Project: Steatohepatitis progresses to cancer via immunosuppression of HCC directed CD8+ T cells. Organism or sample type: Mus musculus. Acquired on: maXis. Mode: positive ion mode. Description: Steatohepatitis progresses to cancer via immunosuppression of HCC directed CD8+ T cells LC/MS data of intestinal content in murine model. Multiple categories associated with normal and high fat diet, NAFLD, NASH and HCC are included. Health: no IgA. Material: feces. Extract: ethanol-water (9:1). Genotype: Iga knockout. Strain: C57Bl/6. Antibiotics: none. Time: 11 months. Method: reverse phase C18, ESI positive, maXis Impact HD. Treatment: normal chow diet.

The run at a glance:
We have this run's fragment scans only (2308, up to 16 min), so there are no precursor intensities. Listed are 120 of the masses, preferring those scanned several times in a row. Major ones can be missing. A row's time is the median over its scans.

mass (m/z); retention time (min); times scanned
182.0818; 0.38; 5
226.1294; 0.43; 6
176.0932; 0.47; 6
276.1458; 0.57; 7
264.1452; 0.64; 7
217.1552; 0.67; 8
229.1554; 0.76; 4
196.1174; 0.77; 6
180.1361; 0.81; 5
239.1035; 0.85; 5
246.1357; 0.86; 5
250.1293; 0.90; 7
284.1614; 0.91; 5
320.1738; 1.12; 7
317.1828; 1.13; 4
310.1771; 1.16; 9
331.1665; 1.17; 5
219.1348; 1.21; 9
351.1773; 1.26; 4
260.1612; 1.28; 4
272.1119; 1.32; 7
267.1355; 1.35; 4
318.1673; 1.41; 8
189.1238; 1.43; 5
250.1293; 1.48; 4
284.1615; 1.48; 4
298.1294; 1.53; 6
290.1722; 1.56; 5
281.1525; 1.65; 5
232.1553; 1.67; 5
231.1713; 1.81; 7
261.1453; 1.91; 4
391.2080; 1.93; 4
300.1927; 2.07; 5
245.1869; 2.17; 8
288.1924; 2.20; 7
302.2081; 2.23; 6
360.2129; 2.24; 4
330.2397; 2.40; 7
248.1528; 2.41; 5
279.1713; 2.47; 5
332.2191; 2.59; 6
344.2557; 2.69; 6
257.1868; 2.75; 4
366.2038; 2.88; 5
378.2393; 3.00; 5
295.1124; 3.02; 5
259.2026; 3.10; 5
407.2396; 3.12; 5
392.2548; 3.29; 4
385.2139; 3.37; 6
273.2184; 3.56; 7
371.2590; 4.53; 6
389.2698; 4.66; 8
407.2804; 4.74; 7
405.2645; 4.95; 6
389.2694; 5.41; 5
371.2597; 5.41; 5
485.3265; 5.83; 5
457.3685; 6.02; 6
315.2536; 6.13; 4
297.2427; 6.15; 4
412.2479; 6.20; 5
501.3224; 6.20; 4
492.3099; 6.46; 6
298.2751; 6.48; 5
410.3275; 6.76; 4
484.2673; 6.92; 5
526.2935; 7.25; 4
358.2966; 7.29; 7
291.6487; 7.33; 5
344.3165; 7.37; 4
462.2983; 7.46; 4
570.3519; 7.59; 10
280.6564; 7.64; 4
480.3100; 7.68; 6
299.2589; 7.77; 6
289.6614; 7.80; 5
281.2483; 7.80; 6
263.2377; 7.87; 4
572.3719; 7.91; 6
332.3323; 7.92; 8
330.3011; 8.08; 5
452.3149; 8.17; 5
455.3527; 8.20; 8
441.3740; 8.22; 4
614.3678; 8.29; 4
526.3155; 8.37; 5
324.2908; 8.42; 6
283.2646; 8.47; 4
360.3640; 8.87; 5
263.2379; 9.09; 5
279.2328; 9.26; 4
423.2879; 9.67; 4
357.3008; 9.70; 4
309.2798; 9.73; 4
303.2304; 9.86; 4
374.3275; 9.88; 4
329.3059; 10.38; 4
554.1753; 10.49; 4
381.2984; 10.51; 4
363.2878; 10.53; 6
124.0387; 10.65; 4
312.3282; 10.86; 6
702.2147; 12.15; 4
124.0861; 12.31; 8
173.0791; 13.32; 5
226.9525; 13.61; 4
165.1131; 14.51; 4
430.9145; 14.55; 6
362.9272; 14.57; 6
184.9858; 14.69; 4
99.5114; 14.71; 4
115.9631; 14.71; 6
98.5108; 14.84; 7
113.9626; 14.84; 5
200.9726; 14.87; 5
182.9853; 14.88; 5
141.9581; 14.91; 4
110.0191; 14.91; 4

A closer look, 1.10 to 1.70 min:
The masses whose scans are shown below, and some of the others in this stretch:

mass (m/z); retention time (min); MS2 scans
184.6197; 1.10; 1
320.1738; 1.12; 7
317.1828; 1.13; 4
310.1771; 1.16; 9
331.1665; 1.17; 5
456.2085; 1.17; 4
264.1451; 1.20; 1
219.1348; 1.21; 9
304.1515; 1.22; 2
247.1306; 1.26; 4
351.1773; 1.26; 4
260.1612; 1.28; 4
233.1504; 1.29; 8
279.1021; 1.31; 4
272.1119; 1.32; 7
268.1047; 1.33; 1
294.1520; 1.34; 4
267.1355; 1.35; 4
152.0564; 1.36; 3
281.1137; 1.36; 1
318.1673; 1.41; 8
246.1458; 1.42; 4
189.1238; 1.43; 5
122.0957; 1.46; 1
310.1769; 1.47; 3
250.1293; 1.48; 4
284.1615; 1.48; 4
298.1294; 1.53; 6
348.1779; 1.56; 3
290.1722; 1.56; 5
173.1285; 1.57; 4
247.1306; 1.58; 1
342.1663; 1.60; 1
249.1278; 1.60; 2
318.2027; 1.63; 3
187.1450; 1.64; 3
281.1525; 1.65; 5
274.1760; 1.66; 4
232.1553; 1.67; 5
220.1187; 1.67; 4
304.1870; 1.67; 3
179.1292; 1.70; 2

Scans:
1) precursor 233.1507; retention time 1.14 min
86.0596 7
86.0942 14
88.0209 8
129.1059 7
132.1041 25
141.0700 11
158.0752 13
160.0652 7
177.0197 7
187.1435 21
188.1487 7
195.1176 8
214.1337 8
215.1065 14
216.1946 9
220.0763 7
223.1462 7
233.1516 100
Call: Precursor loses CH2O2 to 187.1435. Small ions: 86.0596 C4H8NO+.

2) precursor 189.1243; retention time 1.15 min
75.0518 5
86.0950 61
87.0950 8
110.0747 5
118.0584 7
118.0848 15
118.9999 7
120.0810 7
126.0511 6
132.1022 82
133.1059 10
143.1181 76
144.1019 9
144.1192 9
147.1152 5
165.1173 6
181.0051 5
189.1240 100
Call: [M+H]+ of C8H16N2O3; probably Gly-Leu, CC(C)CC(NC(=O)CN)C(=O)O or a near isomer. Likely class: Carboxylic acids and derivatives. A better scan would help confirm this.
Peaks:
- 132.1022 C6H14NO2+ (loss of C2H3NO)
- 143.1181 C7H15N2O+ (loss of CH2O2)
- 144.1019 C7H14NO2+ (loss of CH3NO)
- 189.1240 C8H17N2O3+ (precursor)

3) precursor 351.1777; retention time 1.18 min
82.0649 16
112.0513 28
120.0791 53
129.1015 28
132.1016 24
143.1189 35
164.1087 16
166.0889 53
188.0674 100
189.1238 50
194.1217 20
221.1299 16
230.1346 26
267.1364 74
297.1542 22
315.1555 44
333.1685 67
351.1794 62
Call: Precursor loses 2 H2O to 315.1555, C6H10O5 to 189.1238. Small ions: 82.0649 C5H8N+.

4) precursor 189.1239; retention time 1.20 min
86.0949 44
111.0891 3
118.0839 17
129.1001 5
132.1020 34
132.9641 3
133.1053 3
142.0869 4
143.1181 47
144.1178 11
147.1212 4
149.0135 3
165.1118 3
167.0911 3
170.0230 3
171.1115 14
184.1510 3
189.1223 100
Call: Ion formula C8H17N2O3+; adduct and structure open. A better scan would help confirm this.

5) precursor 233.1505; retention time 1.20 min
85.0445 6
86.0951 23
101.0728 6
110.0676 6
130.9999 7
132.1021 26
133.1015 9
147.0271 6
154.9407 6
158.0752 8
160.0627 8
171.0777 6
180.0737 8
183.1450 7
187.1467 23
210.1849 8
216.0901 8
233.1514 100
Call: Small ions: 132.1021 C6H14NO2+.

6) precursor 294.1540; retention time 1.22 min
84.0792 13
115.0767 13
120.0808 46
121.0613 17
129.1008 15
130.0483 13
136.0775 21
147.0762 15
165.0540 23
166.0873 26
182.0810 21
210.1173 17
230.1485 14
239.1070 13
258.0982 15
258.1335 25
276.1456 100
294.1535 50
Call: Best ion formula, uncertain: C12H24NO7+. A better scan would help confirm this.

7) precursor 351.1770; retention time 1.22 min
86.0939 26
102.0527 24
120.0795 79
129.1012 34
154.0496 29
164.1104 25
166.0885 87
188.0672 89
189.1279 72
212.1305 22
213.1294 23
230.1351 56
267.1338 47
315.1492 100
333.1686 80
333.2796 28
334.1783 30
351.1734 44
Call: Best ion formula, uncertain: C14H27N2O8+. A better scan would help confirm this.

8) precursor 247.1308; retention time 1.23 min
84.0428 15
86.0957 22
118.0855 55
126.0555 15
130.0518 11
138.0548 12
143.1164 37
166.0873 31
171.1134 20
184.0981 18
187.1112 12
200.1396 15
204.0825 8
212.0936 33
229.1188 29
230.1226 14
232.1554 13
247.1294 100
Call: Ion formula C10H19N2O5+; adduct and structure open. A better scan would help confirm this.

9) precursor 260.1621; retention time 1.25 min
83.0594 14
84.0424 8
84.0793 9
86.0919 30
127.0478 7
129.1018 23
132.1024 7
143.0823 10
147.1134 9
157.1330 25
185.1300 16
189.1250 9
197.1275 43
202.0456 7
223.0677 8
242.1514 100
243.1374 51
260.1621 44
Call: Ion formula C11H22N3O4+; adduct and structure open. A better scan would help confirm this.

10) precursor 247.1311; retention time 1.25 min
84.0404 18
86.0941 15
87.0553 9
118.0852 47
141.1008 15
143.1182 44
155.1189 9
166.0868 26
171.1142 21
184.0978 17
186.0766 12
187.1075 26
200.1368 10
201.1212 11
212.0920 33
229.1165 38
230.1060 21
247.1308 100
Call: Small ions: 143.1182 C7H15N2O+, 87.0553 C3H7N2O+.

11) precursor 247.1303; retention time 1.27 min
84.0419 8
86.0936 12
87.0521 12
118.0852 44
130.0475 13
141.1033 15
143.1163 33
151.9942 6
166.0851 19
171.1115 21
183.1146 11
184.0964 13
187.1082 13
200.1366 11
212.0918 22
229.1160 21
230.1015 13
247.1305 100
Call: Precursor loses H2O + NH3 to 212.0918, C2H4O2 to 187.1082, CH2O2 + H2O to 183.1146.

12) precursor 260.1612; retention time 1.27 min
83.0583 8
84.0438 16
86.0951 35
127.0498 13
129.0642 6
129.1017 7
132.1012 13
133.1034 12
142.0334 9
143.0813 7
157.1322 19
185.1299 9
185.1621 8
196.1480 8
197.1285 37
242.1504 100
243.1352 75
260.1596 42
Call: Likely formula C11H21N3O4 ([M+H]+, ion C11H22N3O4+). A better scan would help confirm this.
Peaks:
- 84.0438 C4H6NO+
- 127.0498 C5H7N2O2+
- 129.1017 C6H13N2O+
- 132.1012 C6H14NO2+
- 143.0813 C6H11N2O2+
- 197.1285 C10H17N2O2+ (loss of CH5NO2)
- 242.1504 C11H20N3O3+ (loss of H2O)
- 260.1596 C11H22N3O4+ (precursor)

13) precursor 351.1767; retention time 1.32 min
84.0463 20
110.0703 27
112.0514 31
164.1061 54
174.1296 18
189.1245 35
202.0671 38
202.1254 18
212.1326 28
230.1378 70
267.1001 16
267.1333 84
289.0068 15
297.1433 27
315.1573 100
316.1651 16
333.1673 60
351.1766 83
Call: Best ion formula, uncertain: C14H27N2O8+.

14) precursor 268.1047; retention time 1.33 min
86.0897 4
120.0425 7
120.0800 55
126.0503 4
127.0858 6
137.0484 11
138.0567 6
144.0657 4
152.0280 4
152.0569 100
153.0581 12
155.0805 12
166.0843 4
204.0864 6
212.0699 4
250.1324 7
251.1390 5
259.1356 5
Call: Ion formula C10H14N5O4+; adduct and structure open.
Ranked candidates for C10H13N5O4 [M+H]+:
- 2'-Deoxyguanosine, N=c1nc(O)c2ncn(C3CC(O)C(CO)O3)c2[nH]1 0.10
- Oxetanocin G, N=c1nc(O)c2ncn(C3OC(CO)C3CO)c2[nH]1 0.06
- CC1OOCC(n2cnc3c(=O)[nH]c(N)nc32)C1O 0.06
- none of these 0.78
Peaks:
- 120.0800 C8H10N+
- 127.0858 C6H11N2O+
- 144.0657 C6H10NO3+
- 152.0569 C5H6N5O+
- 155.0805 C7H11N2O2+

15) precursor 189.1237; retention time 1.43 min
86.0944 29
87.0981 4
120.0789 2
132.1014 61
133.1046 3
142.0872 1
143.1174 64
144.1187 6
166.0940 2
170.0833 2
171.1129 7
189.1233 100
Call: Neutral formula C8H16N2O3 ([M+H]+); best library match Gly-Leu, SMILES C(C)(C)CC(NC(=O)CN)C(=O)O. No standard was run, so an isomer is possible. Class: Carboxylic acids and derivatives.
Peaks:
- 132.1014 C6H14NO2+ (loss of C2H3NO)
- 143.1174 C7H15N2O+ (loss of CH2O2)
- 171.1129 C8H15N2O2+ (loss of H2O)
- 189.1233 C8H17N2O3+ (precursor)

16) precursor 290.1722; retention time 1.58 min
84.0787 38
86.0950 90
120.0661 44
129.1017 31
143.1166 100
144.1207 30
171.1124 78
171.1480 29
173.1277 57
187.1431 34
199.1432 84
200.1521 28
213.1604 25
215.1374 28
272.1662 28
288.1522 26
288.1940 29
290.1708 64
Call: Ion formula C12H24N3O5+; adduct and structure open. A better scan would help confirm this.

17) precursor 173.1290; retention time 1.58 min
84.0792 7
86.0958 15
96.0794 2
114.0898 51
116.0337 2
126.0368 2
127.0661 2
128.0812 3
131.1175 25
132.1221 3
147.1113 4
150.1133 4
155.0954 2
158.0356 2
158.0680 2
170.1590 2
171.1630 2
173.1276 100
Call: Likely formula C8H16N2O2 ([M+H]+, ion C8H17N2O2+).

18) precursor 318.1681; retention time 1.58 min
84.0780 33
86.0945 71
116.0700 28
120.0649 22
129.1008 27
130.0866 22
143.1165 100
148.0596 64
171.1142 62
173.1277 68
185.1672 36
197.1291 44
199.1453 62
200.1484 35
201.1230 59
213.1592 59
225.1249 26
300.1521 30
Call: Small ions: 130.0866 C6H12NO2+, 120.0649 C4H10NO3+, 116.0700 C5H10NO2+.

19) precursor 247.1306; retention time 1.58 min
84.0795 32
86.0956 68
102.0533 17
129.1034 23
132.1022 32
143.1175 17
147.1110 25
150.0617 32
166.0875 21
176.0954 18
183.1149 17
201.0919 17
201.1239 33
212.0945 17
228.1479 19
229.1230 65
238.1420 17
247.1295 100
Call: Ion formula C10H19N2O5+; adduct and structure open. A better scan would help confirm this.

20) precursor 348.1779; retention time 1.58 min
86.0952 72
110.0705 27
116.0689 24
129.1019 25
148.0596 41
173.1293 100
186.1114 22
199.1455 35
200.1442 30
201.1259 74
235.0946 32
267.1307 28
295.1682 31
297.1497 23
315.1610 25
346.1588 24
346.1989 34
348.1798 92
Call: Small ions: 110.0705 C5H8N3+. Possible markers: 110.0705 (histidine immonium).

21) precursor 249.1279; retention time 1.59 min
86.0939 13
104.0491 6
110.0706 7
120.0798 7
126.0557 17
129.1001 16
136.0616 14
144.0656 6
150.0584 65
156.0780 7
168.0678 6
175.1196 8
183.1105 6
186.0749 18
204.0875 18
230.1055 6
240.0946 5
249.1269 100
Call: [M+H]+ of C10H20N2O3S; a weak lead is met-val, CSCCC(N)C(=O)NC(C(=O)O)C(C)C or something close to it. Likely class: Carboxylic acids and derivatives. A better scan would help confirm this.
Ranked candidates for C10H20N2O3S [M+H]+:
- met-val, CSCCC(N)C(=O)NC(C(=O)O)C(C)C 0.36
- none of these 0.64
Peaks:
- 104.0491 C7H6N+
- 120.0798 C8H10N+
- 126.0557 C6H8NO2+
- 144.0656 C6H10NO3+
- 150.0584 C5H12NO2S+ (loss of C5H9NO)
- 168.0678 C5H14NO3S+ (loss of C5H7N)
- 249.1269 C10H21N2O3S+ (precursor)

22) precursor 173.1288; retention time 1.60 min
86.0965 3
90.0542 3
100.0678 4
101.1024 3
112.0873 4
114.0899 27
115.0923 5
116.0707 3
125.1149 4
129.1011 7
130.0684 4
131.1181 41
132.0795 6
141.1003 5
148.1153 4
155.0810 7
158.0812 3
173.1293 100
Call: Likely formula C8H16N2O2 ([M+H]+, ion C8H17N2O2+).

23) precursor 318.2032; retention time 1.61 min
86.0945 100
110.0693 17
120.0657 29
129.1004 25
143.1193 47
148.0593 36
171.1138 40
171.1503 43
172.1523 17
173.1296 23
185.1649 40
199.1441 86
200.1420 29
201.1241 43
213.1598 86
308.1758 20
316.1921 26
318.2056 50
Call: Small ions: 120.0657 C4H10NO3+.

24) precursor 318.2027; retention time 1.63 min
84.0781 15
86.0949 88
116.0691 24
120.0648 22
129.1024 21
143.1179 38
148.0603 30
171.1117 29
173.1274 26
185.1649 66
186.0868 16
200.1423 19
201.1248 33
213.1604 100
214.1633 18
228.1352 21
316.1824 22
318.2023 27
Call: Best ion formula, uncertain: C14H28N3O5+. This spectrum alone may not be enough to confirm it.
Peaks:
- 120.0648 C4H10NO3+
- 129.1024 C6H13N2O+
- 143.1179 C7H15N2O+
- 148.0603 C5H10NO4+
- 171.1117 C8H15N2O2+
- 173.1274 C8H17N2O2+
- 185.1649 C10H21N2O+
- 186.0868 C7H12N3O3+
- 201.1248 C12H15N3+•
- 213.1604 C11H21N2O2+
- 318.2023 C14H28N3O5+ (precursor)

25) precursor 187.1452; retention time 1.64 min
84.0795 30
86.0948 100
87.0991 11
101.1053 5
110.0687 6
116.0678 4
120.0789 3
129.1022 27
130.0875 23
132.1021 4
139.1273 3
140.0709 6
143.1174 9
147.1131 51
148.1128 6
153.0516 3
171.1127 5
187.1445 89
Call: Ion formula C9H19N2O2+; adduct and structure open. A better scan would help confirm this.

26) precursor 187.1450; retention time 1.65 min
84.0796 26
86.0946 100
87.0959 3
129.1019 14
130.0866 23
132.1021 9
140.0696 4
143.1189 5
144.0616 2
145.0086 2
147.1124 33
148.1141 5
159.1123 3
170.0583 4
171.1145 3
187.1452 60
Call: Ion formula C9H19N2O2+; adduct and structure open. A better scan would help confirm this.

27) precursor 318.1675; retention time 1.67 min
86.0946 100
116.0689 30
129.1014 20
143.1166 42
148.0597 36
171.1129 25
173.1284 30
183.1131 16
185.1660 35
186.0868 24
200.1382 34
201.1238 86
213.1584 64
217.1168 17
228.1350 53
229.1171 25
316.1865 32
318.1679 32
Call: Likely formula C13H23N3O6 ([M+H]+, ion C13H24N3O6+).
Peaks:
- 129.1014 C6H13N2O+
- 148.0597 C5H10NO4+
- 171.1129 C8H15N2O2+
- 173.1284 C8H17N2O2+
- 183.1131 C9H15N2O2+
- 186.0868 C7H12N3O3+
- 200.1382 C9H18N3O2+
- 201.1238 C9H17N2O3+
- 213.1584 C11H21N2O2+
- 217.1168 C9H17N2O4+
- 229.1171 C10H17N2O4+ (loss of C3H7NO2)
- 318.1679 C13H24N3O6+ (precursor)

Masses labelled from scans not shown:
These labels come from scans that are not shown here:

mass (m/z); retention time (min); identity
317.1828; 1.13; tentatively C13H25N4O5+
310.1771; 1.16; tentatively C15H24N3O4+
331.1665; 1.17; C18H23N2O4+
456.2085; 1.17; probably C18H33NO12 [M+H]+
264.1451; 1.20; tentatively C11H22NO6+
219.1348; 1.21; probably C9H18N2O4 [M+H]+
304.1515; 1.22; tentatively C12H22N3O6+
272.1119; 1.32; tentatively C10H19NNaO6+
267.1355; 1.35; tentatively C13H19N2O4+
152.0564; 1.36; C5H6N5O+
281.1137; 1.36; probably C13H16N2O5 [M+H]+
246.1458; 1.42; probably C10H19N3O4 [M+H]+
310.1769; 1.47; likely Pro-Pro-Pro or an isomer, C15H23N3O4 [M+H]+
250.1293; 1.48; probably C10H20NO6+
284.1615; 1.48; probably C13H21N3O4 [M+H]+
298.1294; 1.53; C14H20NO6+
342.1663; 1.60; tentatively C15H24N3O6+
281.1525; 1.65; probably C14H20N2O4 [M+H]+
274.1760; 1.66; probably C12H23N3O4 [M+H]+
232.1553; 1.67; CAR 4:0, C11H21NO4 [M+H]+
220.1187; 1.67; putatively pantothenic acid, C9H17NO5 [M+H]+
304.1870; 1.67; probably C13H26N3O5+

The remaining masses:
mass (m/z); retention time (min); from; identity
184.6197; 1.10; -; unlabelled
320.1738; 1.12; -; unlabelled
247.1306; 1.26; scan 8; probably C10H19N2O5+
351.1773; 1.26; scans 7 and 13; tentatively C14H27N2O8+
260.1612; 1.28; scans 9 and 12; probably C11H21N3O4 [M+H]+
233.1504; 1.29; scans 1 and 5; unlabelled
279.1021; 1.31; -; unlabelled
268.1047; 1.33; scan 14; C10H14N5O4+
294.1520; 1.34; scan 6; tentatively C12H24NO7+
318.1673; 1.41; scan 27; probably C13H23N3O6 [M+H]+
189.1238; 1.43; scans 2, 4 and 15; likely Gly-Leu or an isomer, C8H16N2O3 [M+H]+
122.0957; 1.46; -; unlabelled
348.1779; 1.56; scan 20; unlabelled
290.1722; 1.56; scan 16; probably C12H24N3O5+
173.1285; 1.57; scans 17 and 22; probably C8H16N2O2 [M+H]+
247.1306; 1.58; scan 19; probably C10H19N2O5+
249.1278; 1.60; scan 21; tentatively met-val or an isomer, C10H20N2O3S [M+H]+
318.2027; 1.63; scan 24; tentatively C14H28N3O5+
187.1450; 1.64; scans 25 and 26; probably C9H19N2O2+
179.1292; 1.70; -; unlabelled